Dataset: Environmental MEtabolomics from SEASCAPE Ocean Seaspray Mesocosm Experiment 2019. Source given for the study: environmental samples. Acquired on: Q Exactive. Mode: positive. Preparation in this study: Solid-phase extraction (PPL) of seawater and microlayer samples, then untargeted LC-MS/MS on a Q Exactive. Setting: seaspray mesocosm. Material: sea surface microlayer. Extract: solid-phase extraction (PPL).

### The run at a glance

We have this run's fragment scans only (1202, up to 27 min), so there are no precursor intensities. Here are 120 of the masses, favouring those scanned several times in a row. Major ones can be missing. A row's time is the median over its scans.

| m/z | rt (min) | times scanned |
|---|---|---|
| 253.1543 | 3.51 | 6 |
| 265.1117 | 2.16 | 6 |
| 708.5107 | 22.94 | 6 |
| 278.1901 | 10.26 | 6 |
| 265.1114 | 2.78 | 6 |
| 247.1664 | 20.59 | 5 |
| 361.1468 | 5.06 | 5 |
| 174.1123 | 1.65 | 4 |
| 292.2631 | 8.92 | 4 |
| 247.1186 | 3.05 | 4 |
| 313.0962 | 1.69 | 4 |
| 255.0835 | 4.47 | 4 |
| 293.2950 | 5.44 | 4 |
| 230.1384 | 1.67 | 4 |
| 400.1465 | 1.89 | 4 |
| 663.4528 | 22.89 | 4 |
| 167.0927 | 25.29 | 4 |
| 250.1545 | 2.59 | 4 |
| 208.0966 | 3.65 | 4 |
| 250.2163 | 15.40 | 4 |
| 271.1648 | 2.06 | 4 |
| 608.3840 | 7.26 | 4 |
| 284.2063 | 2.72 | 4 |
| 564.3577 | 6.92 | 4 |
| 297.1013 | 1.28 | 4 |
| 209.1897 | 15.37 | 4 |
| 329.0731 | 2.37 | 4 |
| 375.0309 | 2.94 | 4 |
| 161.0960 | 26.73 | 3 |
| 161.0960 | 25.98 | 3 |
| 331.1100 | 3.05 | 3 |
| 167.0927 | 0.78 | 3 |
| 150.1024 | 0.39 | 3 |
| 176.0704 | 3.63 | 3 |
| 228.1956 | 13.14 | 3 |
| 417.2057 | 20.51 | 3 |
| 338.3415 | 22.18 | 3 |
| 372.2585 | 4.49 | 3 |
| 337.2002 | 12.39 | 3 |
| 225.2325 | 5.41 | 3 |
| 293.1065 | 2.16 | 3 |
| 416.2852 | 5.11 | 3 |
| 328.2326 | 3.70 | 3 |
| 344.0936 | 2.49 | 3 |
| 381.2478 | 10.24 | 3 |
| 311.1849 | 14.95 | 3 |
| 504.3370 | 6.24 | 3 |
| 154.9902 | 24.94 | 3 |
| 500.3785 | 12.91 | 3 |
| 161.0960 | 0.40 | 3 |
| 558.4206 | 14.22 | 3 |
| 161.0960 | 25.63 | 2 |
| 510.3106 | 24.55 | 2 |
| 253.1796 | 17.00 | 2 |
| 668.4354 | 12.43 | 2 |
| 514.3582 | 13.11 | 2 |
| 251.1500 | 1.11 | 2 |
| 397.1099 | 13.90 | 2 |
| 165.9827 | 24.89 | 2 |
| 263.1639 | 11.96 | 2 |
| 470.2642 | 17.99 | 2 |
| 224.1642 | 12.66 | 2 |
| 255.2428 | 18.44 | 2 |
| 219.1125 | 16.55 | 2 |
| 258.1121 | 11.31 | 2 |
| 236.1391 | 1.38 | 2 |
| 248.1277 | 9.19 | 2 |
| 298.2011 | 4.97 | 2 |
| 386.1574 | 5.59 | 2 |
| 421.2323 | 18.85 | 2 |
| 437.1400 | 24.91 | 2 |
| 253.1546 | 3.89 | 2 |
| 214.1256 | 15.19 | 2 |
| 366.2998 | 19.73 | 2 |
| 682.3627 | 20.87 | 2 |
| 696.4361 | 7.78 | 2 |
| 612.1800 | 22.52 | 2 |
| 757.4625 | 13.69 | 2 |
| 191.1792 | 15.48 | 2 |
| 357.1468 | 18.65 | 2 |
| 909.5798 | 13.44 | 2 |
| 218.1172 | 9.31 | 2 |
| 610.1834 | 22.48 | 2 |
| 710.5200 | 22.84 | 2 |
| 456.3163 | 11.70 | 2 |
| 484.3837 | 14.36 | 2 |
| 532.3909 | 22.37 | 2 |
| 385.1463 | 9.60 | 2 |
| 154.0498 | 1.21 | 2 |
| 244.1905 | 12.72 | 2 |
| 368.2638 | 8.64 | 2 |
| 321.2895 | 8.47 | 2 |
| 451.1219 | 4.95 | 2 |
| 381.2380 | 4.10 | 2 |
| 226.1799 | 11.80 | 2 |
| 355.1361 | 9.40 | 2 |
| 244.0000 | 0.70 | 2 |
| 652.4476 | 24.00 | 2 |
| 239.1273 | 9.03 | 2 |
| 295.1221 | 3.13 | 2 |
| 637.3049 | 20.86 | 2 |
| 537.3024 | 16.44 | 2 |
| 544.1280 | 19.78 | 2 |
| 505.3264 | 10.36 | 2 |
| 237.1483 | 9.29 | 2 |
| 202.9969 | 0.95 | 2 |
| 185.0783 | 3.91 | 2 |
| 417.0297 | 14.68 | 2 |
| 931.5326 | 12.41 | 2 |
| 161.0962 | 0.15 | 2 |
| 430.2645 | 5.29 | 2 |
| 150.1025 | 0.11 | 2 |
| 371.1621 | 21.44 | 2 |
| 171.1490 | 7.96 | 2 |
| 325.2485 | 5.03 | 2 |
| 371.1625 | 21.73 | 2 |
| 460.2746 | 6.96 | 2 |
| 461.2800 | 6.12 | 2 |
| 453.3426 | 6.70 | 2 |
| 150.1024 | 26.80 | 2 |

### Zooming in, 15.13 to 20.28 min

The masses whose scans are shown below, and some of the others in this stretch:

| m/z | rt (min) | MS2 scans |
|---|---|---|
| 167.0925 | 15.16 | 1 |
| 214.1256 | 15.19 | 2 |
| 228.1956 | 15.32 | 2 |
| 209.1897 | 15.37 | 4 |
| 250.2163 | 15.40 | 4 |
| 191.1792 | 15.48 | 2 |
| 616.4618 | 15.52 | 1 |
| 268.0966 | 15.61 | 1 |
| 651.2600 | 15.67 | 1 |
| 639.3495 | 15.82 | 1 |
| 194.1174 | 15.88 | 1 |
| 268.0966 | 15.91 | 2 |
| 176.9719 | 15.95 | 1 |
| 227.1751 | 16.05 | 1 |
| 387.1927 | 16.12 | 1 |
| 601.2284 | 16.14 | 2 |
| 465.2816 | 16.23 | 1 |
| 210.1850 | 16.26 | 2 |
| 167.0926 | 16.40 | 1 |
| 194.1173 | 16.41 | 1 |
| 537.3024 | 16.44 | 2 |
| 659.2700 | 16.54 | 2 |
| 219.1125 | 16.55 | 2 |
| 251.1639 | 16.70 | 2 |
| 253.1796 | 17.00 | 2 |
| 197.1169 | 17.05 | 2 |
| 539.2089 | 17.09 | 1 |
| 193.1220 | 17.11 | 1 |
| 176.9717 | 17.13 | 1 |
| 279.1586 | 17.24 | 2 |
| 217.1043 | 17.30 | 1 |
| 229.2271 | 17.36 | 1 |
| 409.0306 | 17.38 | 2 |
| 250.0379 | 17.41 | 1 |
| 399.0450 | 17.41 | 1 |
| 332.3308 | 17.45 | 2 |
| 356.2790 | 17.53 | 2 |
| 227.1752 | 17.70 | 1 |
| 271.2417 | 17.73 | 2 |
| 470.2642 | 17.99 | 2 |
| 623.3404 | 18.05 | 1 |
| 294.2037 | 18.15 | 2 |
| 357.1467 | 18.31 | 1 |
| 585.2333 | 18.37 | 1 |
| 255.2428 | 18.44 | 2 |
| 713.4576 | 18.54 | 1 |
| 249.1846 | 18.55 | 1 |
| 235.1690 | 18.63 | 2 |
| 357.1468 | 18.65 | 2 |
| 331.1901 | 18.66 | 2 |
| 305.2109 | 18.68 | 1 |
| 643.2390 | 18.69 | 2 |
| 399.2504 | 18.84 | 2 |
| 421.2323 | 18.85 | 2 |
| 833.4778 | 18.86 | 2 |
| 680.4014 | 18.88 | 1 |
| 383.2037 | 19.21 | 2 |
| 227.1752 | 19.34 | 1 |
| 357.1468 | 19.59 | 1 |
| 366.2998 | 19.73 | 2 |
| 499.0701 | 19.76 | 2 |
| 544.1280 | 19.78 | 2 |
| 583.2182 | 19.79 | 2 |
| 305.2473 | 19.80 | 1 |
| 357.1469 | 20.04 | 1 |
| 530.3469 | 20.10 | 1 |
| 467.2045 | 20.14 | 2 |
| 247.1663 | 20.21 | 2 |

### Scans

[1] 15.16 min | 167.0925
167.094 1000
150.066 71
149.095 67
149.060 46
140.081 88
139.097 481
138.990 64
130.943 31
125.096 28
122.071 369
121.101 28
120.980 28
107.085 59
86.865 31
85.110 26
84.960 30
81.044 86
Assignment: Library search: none. Candidate ion formulas, none certain: C7H11N4O+, score 0.91. If C7H11N4O+: peaks explained: 150.066 C7H8N3O+, 140.081 C6H10N3O+, 139.097 C6H11N4+, 122.071 C6H8N3+, 81.044 C4H5N2+. Mass differences fit NH3 to 150.066, HCN to 140.081, CO to 139.097, CH3NO to 122.071.

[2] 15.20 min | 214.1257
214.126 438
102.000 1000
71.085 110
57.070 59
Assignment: Best structure, with high confidence: Octhilinone, CCCCCCCCn1sccc1=O (C11H19NOS, [M+H]+).
Fragment ions:
  214.126 C11H20NOS+ (precursor)
  102.000 C3H4NOS+ (C8H16 lost)
  71.085 C5H11+ (*CCCCC)
  57.070 C4H9+ (*CCCC)
Candidates for C11H19NOS [M+H]+, with the chance of each:
  0.97 Octhilinone, CCCCCCCCn1sccc1=O
  0.03 something else

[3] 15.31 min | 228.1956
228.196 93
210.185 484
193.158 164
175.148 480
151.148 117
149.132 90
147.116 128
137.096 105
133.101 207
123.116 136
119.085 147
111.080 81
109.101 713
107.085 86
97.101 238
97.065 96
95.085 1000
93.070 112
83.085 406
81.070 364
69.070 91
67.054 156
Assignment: The ion is C13H26NO2+.
Fragment ions:
  228.196 C13H26NO2+ (precursor)
  210.185 C13H24NO+ (H2O lost)
  193.158 C13H21O+ (H2O + NH3 lost)
  175.148 C13H19+ (2 H2O + NH3 lost)
  151.148 C11H19+ (C2H7NO2 lost)
  149.132 C11H17+
  147.116 C11H15+
  133.101 C10H13+
  123.116 C9H15+ (C4H11NO2 lost)
  119.085 C9H11+
  111.080 C7H11O+ (C6H15NO lost)
  109.101 C8H13+ (C5H13NO2 lost)
  107.085 C8H11+
  97.101 C7H13+ (C6H13NO2 lost)
  97.065 C6H9O+ (C7H17NO lost)
  95.085 C7H11+ (C6H15NO2 lost)
  93.070 C7H9+
  83.085 C6H11+ (C7H15NO2 lost)
  81.070 C6H9+ (C7H17NO2 lost)
  69.070 C5H9+ (C8H17NO2 lost)
  67.054 C5H7+ (C8H19NO2 lost)

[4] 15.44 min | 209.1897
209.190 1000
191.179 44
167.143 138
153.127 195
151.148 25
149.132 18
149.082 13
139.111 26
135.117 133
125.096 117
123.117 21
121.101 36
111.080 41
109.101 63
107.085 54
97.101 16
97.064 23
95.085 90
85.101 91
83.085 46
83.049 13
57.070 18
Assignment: The ion is C14H25O+.
Fragment ions:
  209.190 C14H25O+ (precursor)
  191.179 C14H23+ (H2O lost)
  167.143 C11H19O+ (C3H6 lost)
  153.127 C10H17O+ (C4H8 lost)
  151.148 C11H19+ (C3H6O lost)
  149.132 C11H17+ (C3H8O lost)
  139.111 C9H15O+ (C5H10 lost)
  135.117 C10H15+ (C4H10O lost)
  125.096 C8H13O+ (C6H12 lost)
  123.117 C9H15+ (C5H10O lost)
  121.101 C9H13+ (C5H12O lost)
  111.080 C7H11O+ (C7H14 lost)
  109.101 C8H13+ (C6H12O lost)
  107.085 C8H11+ (C6H14O lost)
  97.101 C7H13+ (C7H12O lost)
  97.064 C6H9O+ (C8H16 lost)
  95.085 C7H11+ (C7H14O lost)
  85.101 C6H13+ (C8H12O lost)
  83.085 C6H11+ (C8H14O lost)
  83.049 C5H7O+ (C9H18 lost)
  57.070 C4H9+ (C10H16O lost)

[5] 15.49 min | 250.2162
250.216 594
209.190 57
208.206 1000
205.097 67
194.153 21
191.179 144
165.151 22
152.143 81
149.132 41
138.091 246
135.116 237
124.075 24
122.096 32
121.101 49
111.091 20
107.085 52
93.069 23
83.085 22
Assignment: The ion is C16H28NO+.
Fragment ions:
  250.216 C16H28NO+ (precursor)
  209.190 C14H25O+ (C2H3N lost)
  208.206 C14H26N+ (C2H2O lost)
  191.179 C14H23+ (C2H5NO lost)
  152.143 C10H18N+ (C6H10O lost)
  149.132 C11H17+ (C5H11NO lost)
  138.091 C8H12NO+ (C8H16 lost)
  135.116 C10H15+ (C6H13NO lost)
  121.101 C9H13+ (C7H15NO lost)
  107.085 C8H11+ (C8H17NO lost)

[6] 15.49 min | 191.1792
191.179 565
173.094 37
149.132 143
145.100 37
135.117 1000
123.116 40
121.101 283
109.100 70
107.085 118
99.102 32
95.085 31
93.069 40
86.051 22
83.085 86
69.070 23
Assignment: The ion is C14H23+.
Fragment ions:
  191.179 C14H23+ (precursor)
  149.132 C11H17+ (C3H6 lost)
  135.117 C10H15+ (C4H8 lost)
  123.116 C9H15+ (C5H8 lost)
  121.101 C9H13+ (C5H10 lost)
  109.100 C8H13+ (C6H10 lost)
  107.085 C8H11+ (C6H12 lost)
  83.085 C6H11+ (C8H12 lost)
Candidates for C14H24O [M+H-H2O]+, with the chance of each:
  0.04 CC(C)=CC1(O)C2(C)CCC(C2)C1(C)C
  0.04 2-methyl-4-(2,6,6-trimethylcyclohexen-1-yl)but-3-en-2-ol, CC1=C(C=CC(C)(C)O)C(C)(C)CCC1
  0.03 1,2,3,3,5,6-hexamethylbicyclo[2.2.2]oct-5-en-2-ol, CC1=C(C)C2(C)CCC1C(C)(C)C2(C)O
  0.89 something else

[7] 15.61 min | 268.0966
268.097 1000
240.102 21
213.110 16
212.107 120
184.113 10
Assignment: The ion is C16H14NO3+.
Fragment ions:
  268.097 C16H14NO3+ (precursor)
  240.102 C15H14NO2+ (CO lost)
  212.107 C14H14NO+ (C2O2 lost)
  184.113 C13H14N+ (C3O3 lost)

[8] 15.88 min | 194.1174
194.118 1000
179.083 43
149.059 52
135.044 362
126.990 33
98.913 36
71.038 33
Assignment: The ion is C11H16NO2+.
Fragment ions:
  194.118 C11H16NO2+ (precursor)
  149.059 C9H9O2+ (C2H7N lost)
  135.044 C8H7O2+ (C3H9N lost)

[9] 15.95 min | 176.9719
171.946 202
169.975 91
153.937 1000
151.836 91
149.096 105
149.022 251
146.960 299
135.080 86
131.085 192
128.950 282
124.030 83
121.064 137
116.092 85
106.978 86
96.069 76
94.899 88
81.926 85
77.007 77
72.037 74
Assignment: Reads as inorganic or metal-containing ion.

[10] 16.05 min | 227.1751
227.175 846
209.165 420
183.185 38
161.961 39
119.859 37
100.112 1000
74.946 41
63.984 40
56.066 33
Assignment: The ion is C12H23N2O2+.
Fragment ions:
  227.175 C12H23N2O2+ (precursor)
  209.165 C12H21N2O+ (H2O lost)
  100.112 C6H14N+ (C6H9NO2 lost)

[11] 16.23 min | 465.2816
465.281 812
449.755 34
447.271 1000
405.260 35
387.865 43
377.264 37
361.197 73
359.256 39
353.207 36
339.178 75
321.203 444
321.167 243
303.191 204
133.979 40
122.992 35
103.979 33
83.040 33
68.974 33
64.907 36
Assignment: Likely formula C24H42O7 ([M+Na]+, ion C24H42NaO7+).
Fragment ions:
  465.281 C24H42NaO7+ (precursor)
  447.271 C24H40NaO6+ (H2O lost)
  361.197 C19H30NaO5+ (C5H12O2 lost)
  339.178 C16H28NaO6+ (C8H14O lost)
  321.203 C17H30NaO4+ (C7H12O3 lost)
  321.167 C16H26NaO5+ (C8H16O2 lost)
  303.191 C17H28NaO3+ (C7H14O4 lost)

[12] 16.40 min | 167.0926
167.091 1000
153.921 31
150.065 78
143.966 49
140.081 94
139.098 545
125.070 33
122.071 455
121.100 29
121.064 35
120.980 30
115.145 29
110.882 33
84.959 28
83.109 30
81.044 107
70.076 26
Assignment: Tentatively 4-amino-5-formamidomethyl-2-methylpyrimidine, Cc1ncc(CNC=O)c(N)n1 (C7H10N4O, [M+H]+). A better scan would help confirm this.
Fragment ions:
  167.091 C7H11N4O+ (precursor)
  150.065 C7H8N3O+ (NH3 lost)
  140.081 C6H10N3O+ (HCN lost)
  139.098 C6H11N4+ (CO lost)
  122.071 C6H8N3+ (CH3NO lost)
  81.044 C4H5N2+ (C3H6N2O lost)
Candidates for C7H10N4O [M+H]+, with the chance of each:
  0.58 4-amino-5-formamidomethyl-2-methylpyrimidine, Cc1ncc(CNC=O)c(N)n1
  0.42 something else

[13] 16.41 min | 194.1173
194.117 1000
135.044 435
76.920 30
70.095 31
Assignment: The ion is C11H16NO2+.
Fragment ions:
  194.117 C11H16NO2+ (precursor)
  135.044 C8H7O2+ (C3H9N lost)

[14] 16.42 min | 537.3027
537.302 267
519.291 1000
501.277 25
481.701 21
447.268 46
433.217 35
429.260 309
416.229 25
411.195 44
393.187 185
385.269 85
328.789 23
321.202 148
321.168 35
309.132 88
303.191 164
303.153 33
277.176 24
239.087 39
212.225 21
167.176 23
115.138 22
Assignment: Likely formula C27H46O9 ([M+Na]+, ion C27H46NaO9+).
Fragment ions:
  537.302 C27H46NaO9+ (precursor)
  519.291 C27H44NaO8+ (H2O lost)
  429.260 C24H38NaO5+ (C3H8O4 lost)
  393.187 C19H30NaO7+ (C8H16O2 lost)
  385.269 C23H38NaO3+ (C4H8O6 lost)
  321.202 C17H30NaO4+
  309.132 C16H21O6+

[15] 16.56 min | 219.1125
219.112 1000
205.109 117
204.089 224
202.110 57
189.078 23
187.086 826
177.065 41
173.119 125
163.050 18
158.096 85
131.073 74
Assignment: Likely formula C12H14N2O2 ([M+H]+, ion C12H15N2O2+).
Fragment ions:
  219.112 C12H15N2O2+ (precursor)
  204.089 C11H12N2O2+•
  187.086 C11H11N2O+ (CH4O lost)
  177.065 C9H9N2O2+ (C3H6 lost)
  158.096 C11H12N+ (CH3NO2 lost)
Candidates for C12H14N2O2 [M+H]+, with the chance of each:
  0.31 2,2,4-trimethyl-6-nitro-1H-quinoline, CC1=CC(C)(C)Nc2ccc([N+](=O)[O-])cc21
  0.21 2,2,4-trimethyl-7-nitro-1H-quinoline, CC1=CC(C)(C)Nc2cc([N+](=O)[O-])ccc21
  0.06 1,3,3-trimethyl-2-methylidene-5-nitroindole, C=C1N(C)c2ccc([N+](=O)[O-])cc2C1(C)C
  0.42 something else

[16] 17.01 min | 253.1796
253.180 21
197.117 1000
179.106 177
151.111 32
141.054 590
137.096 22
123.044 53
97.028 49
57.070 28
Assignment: Likely formula C15H24O3 ([M+H]+, ion C15H25O3+).
Fragment ions:
  253.180 C15H25O3+ (precursor)
  197.117 C11H17O3+ (C4H8 lost)
  179.106 C11H15O2+ (C4H10O lost)
  141.054 C7H9O3+ (C8H16 lost)
  123.044 C7H7O2+ (C8H18O lost)
  97.028 C5H5O2+ (C10H20O lost)
Candidates for C15H24O3 [M+H]+, with the chance of each:
  0.09 5,7-ditert-butyl-8-oxabicyclo[3.2.1]octane-3,6-dione, CC(C)(C)C1C(=O)C2(C(C)(C)C)CC(=O)CC1O2
  0.04 CC(C)(C)CC(=O)C=CC=CC(=O)OC(C)(C)C (in silico)
  0.87 something else

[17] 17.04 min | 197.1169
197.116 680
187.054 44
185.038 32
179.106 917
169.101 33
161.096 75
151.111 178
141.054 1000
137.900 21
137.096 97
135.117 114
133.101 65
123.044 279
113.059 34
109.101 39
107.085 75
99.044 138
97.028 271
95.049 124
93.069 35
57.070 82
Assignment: The ion is C11H17O3+.
Fragment ions:
  197.116 C11H17O3+ (precursor)
  179.106 C11H15O2+ (H2O lost)
  161.096 C11H13O+ (2 H2O lost)
  151.111 C10H15O+ (CH2O2 lost)
  141.054 C7H9O3+ (C4H8 lost)
  137.096 C9H13O+ (C2H4O2 lost)
  135.117 C10H15+ (CH2O3 lost)
  133.101 C10H13+ (CH2O2 + H2O lost)
  123.044 C7H7O2+ (C4H10O lost)
  107.085 C8H11+ (C3H6O3 lost)
  99.044 C5H7O2+ (C6H10O lost)
  97.028 C5H5O2+ (C6H12O lost)
  95.049 C6H7O+ (C5H10O2 lost)
  57.070 C4H9+ (C7H8O3 lost)

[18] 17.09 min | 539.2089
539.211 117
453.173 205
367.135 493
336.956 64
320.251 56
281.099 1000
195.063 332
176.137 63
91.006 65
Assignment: The ion is C24H36NaO12+.
Fragment ions:
  539.211 C24H36NaO12+ (precursor)
  453.173 C22H29O10+
  367.135 C16H24NaO8+ (C8H12O4 lost)
  281.099 C12H18NaO6+
  195.063 C8H12NaO4+

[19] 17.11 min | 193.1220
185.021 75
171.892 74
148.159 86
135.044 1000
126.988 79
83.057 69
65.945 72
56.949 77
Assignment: Likely formula C12H16O2 ([M+H]+, ion C12H17O2+).
Fragment ions:
  135.044 C8H7O2+ (C4H10 lost)
Candidates for C12H16O2 [M+H]+, with the chance of each:
  0.35 Benzyl isovalerate, CC(C)CC(=O)OCc1ccccc1
  0.04 2-hydroxy-5-(3-methylbutyl)benzaldehyde, CC(C)CCc1ccc(O)c(C=O)c1
  0.61 something else

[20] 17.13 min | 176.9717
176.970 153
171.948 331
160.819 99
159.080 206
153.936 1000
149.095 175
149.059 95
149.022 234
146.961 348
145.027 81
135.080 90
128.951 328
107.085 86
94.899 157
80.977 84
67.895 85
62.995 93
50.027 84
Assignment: Reads as inorganic or metal-containing ion.

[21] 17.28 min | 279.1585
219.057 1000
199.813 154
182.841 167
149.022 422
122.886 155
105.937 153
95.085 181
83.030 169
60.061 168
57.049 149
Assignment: Likely formula C16H22O4 ([M+H]+, ion C16H23O4+).

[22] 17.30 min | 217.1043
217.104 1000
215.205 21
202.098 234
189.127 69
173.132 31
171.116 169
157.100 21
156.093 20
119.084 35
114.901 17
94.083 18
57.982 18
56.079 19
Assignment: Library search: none. No confident formula. By mass alone: 171.116 C13H15+, 157.100 C12H13+.

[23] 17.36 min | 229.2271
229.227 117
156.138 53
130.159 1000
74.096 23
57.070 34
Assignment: Likely formula C13H28N2O ([M+H]+, ion C13H29N2O+).
Fragment ions:
  229.227 C13H29N2O+ (precursor)
  156.138 C9H18NO+ (C4H11N lost)
  130.159 C8H20N+ (C5H9NO lost)
Candidates for C13H28N2O [M+H]+, with the chance of each:
  0.28 1,1,3-tributylurea, CCCCNC(=O)N(CCCC)CCCC
  0.72 something else

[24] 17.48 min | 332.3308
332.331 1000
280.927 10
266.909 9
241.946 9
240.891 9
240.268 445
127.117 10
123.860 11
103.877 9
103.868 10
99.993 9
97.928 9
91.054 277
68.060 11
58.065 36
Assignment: Benzyl-dimethyl-tetradecylammonium, CCCCCCCCCCCCCC[N+](C)(C)Cc1ccccc1 or a close isomer (C23H42N, [M]+).
Fragment ions:
  332.331 C23H42N+ (precursor)
  240.268 C16H34N+ (C7H8 lost)
  91.054 C7H7+
  58.065 C3H8N+

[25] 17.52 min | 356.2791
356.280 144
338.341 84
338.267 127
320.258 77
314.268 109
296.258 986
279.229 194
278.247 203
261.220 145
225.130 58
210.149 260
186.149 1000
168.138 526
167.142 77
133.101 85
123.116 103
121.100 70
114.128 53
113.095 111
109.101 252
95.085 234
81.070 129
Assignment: The ion is C20H38NO4+.
Fragment ions:
  356.280 C20H38NO4+ (precursor)
  338.267 C20H36NO3+ (H2O lost)
  320.258 C20H34NO2+ (2 H2O lost)
  314.268 C18H36NO3+ (C2H2O lost)
  296.258 C18H34NO2+ (C2H4O2 lost)
  278.247 C18H32NO+ (C2H6O3 lost)
  261.220 C18H29O+
  210.149 C12H20NO2+ (C8H18O2 lost)
  186.149 C10H20NO2+ (C10H18O2 lost)
  168.138 C10H18NO+ (C10H20O3 lost)
  167.142 C11H19O+ (C9H19NO3 lost)
  133.101 C10H13+
  123.116 C9H15+
  121.100 C9H13+
  114.128 C7H16N+
  113.095 C7H13O+
  109.101 C8H13+
  95.085 C7H11+
  81.070 C6H9+

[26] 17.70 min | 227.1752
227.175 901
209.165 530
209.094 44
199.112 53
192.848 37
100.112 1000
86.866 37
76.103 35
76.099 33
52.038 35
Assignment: Likely formula C12H22N2O2 ([M+H]+, ion C12H23N2O2+).
Fragment ions:
  227.175 C12H23N2O2+ (precursor)
  209.165 C12H21N2O+ (H2O lost)
  100.112 C6H14N+ (C6H9NO2 lost)
Candidates for C12H22N2O2 [M+H]+, with the chance of each:
  0.42 1,8-diazacyclotetradeca-7,14-diene-7,14-diol, OC1=NCCCCCC(O)=NCCCCC1
  0.11 1,8-diazacyclotetradecane-2,7-dione, O=C1CCCCC(=O)NCCCCCCN1
  0.06 6-(3,4,5,6-tetrahydro-2H-azepin-7-ylamino)hexanoic acid, O=C(O)CCCCCNC1=NCCCCC1
  0.41 something else

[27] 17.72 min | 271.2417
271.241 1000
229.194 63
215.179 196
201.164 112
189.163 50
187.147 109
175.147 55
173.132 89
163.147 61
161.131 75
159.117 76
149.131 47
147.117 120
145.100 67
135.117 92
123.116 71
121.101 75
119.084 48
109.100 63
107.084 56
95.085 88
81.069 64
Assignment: The ion is C20H31+.
Fragment ions:
  271.241 C20H31+ (precursor)
  229.194 C17H25+ (C3H6 lost)
  215.179 C16H23+ (C4H8 lost)
  201.164 C15H21+ (C5H10 lost)
  189.163 C14H21+ (C6H10 lost)
  187.147 C14H19+ (C6H12 lost)
  175.147 C13H19+ (C7H12 lost)
  173.132 C13H17+ (C7H14 lost)
  161.131 C12H17+ (C8H14 lost)
  159.117 C12H15+ (C8H16 lost)
  149.131 C11H17+ (C9H14 lost)
  147.117 C11H15+ (C9H16 lost)
  145.100 C11H13+ (C9H18 lost)
  135.117 C10H15+ (C10H16 lost)
  123.116 C9H15+ (C11H16 lost)
  121.101 C9H13+ (C11H18 lost)
  119.084 C9H11+ (C11H20 lost)
  109.100 C8H13+ (C12H18 lost)
  107.084 C8H11+ (C12H20 lost)
  95.085 C7H11+ (C13H20 lost)
  81.069 C6H9+ (C14H22 lost)

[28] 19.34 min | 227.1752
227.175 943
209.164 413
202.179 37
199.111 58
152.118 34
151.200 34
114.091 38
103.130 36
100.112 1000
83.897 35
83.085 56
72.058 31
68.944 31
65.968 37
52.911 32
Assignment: Likely formula C12H22N2O2 ([M+H]+, ion C12H23N2O2+).
Fragment ions:
  227.175 C12H23N2O2+ (precursor)
  209.164 C12H21N2O+ (H2O lost)
  100.112 C6H14N+ (C6H9NO2 lost)
  83.085 C6H11+ (C6H12N2O2 lost)
Candidates for C12H22N2O2 [M+H]+, with the chance of each:
  0.37 1,8-diazacyclotetradecane-2,7-dione, O=C1CCCCC(=O)NCCCCCCN1
  0.63 something else

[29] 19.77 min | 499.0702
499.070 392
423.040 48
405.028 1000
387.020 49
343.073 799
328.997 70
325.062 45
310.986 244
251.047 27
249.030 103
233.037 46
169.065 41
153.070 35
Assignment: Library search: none. Candidate ion formulas, none certain: C14H20N4O14P+, score 0.33.

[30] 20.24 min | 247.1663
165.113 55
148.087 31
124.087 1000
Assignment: Ion formula probably C12H19N6+. This spectrum alone may not be enough to confirm it.
Fragment ions:
  165.113 C8H13N4+ (C4H6N2 lost)
  124.087 C6H10N3+ (C6H9N3 lost)

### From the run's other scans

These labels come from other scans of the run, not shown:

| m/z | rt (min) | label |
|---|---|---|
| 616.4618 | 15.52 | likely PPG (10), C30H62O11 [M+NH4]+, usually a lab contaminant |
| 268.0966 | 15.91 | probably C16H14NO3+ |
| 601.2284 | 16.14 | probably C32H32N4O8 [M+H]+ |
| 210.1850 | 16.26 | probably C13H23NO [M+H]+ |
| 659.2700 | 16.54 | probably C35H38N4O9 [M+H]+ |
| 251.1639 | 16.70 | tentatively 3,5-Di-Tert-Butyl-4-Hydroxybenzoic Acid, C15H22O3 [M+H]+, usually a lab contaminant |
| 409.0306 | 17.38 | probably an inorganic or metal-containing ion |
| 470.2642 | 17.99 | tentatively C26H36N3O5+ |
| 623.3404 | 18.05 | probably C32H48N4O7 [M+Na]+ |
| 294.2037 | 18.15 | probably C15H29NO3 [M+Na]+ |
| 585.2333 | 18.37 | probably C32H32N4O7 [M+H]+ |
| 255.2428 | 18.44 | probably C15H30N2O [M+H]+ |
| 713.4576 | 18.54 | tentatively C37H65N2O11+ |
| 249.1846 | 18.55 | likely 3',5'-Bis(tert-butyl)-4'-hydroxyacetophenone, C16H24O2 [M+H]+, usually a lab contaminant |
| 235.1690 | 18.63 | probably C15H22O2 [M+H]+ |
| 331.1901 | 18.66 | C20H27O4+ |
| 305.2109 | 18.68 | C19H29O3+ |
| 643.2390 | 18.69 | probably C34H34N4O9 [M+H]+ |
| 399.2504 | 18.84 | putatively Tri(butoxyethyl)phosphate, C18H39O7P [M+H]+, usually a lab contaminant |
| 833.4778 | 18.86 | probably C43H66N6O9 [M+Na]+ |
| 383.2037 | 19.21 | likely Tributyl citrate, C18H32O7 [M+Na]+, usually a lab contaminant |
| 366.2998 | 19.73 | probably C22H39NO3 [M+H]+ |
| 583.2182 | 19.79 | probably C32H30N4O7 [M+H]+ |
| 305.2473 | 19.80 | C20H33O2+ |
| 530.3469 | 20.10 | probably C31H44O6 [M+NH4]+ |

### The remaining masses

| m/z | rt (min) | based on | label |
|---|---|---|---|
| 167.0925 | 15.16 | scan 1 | unassigned |
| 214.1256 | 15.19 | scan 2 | Octhilinone, C11H19NOS [M+H]+, usually a lab contaminant |
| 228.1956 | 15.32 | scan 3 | C13H26NO2+ |
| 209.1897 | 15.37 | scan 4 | C14H25O+ |
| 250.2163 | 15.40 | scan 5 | C16H28NO+ |
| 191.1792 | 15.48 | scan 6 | C14H23+ |
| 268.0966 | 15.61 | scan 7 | C16H14NO3+ |
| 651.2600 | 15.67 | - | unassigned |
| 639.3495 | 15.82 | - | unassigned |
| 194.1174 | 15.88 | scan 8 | C11H16NO2+ |
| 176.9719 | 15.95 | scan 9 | probably an inorganic or metal-containing ion |
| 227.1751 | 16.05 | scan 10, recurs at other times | C12H23N2O2+ (perhaps background, or a peak's tail) |
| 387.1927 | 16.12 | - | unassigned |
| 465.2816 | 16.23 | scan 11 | probably C24H42O7 [M+Na]+ |
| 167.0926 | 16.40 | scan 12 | tentatively 4-amino-5-formamidomethyl-2-methylpyrimidine, C7H10N4O [M+H]+ |
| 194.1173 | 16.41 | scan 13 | C11H16NO2+ |
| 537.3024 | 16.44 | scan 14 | probably C27H46O9 [M+Na]+ |
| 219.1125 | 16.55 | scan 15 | probably C12H14N2O2 [M+H]+ |
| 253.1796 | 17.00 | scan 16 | probably C15H24O3 [M+H]+ |
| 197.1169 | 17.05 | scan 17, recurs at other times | C11H17O3+ (perhaps background, or a peak's tail) |
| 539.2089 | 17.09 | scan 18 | C24H36NaO12+ |
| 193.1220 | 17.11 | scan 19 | probably C12H16O2 [M+H]+ |
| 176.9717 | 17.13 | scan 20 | probably an inorganic or metal-containing ion |
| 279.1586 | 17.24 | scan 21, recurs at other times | probably C16H22O4 [M+H]+ (perhaps background, or a peak's tail) |
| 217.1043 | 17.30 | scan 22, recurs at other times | unassigned (perhaps background, or a peak's tail) |
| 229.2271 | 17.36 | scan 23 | probably C13H28N2O [M+H]+ |
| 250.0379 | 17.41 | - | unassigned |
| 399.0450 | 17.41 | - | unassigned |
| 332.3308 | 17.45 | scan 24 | Benzyl-dimethyl-tetradecylammonium or an isomer, C23H42N [M]+, usually a lab contaminant |
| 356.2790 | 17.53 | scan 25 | C20H38NO4+ |
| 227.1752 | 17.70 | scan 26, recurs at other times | probably C12H22N2O2 [M+H]+ (perhaps background, or a peak's tail) |
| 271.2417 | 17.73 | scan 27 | C20H31+ |
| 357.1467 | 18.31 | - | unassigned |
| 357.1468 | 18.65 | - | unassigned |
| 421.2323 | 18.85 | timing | probably [M+Na]+ of the molecule that gives 399.2504 (putatively Tri(butoxyethyl)phosphate), usually a lab contaminant |
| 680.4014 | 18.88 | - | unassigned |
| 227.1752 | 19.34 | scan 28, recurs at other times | probably C12H22N2O2 [M+H]+ (perhaps background, or a peak's tail) |
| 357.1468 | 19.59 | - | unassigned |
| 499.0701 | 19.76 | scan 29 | unassigned |
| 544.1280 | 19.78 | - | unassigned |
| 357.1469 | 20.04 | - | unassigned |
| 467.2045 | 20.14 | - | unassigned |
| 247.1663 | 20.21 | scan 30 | tentatively C12H19N6+ |

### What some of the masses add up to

- At 18.84 min, 2 masses probably come from one molecule, putatively Tri(butoxyethyl)phosphate (C18H39O7P), usually a lab contaminant: 399.2504 [M+H]+ and 421.2323 [M+Na]+.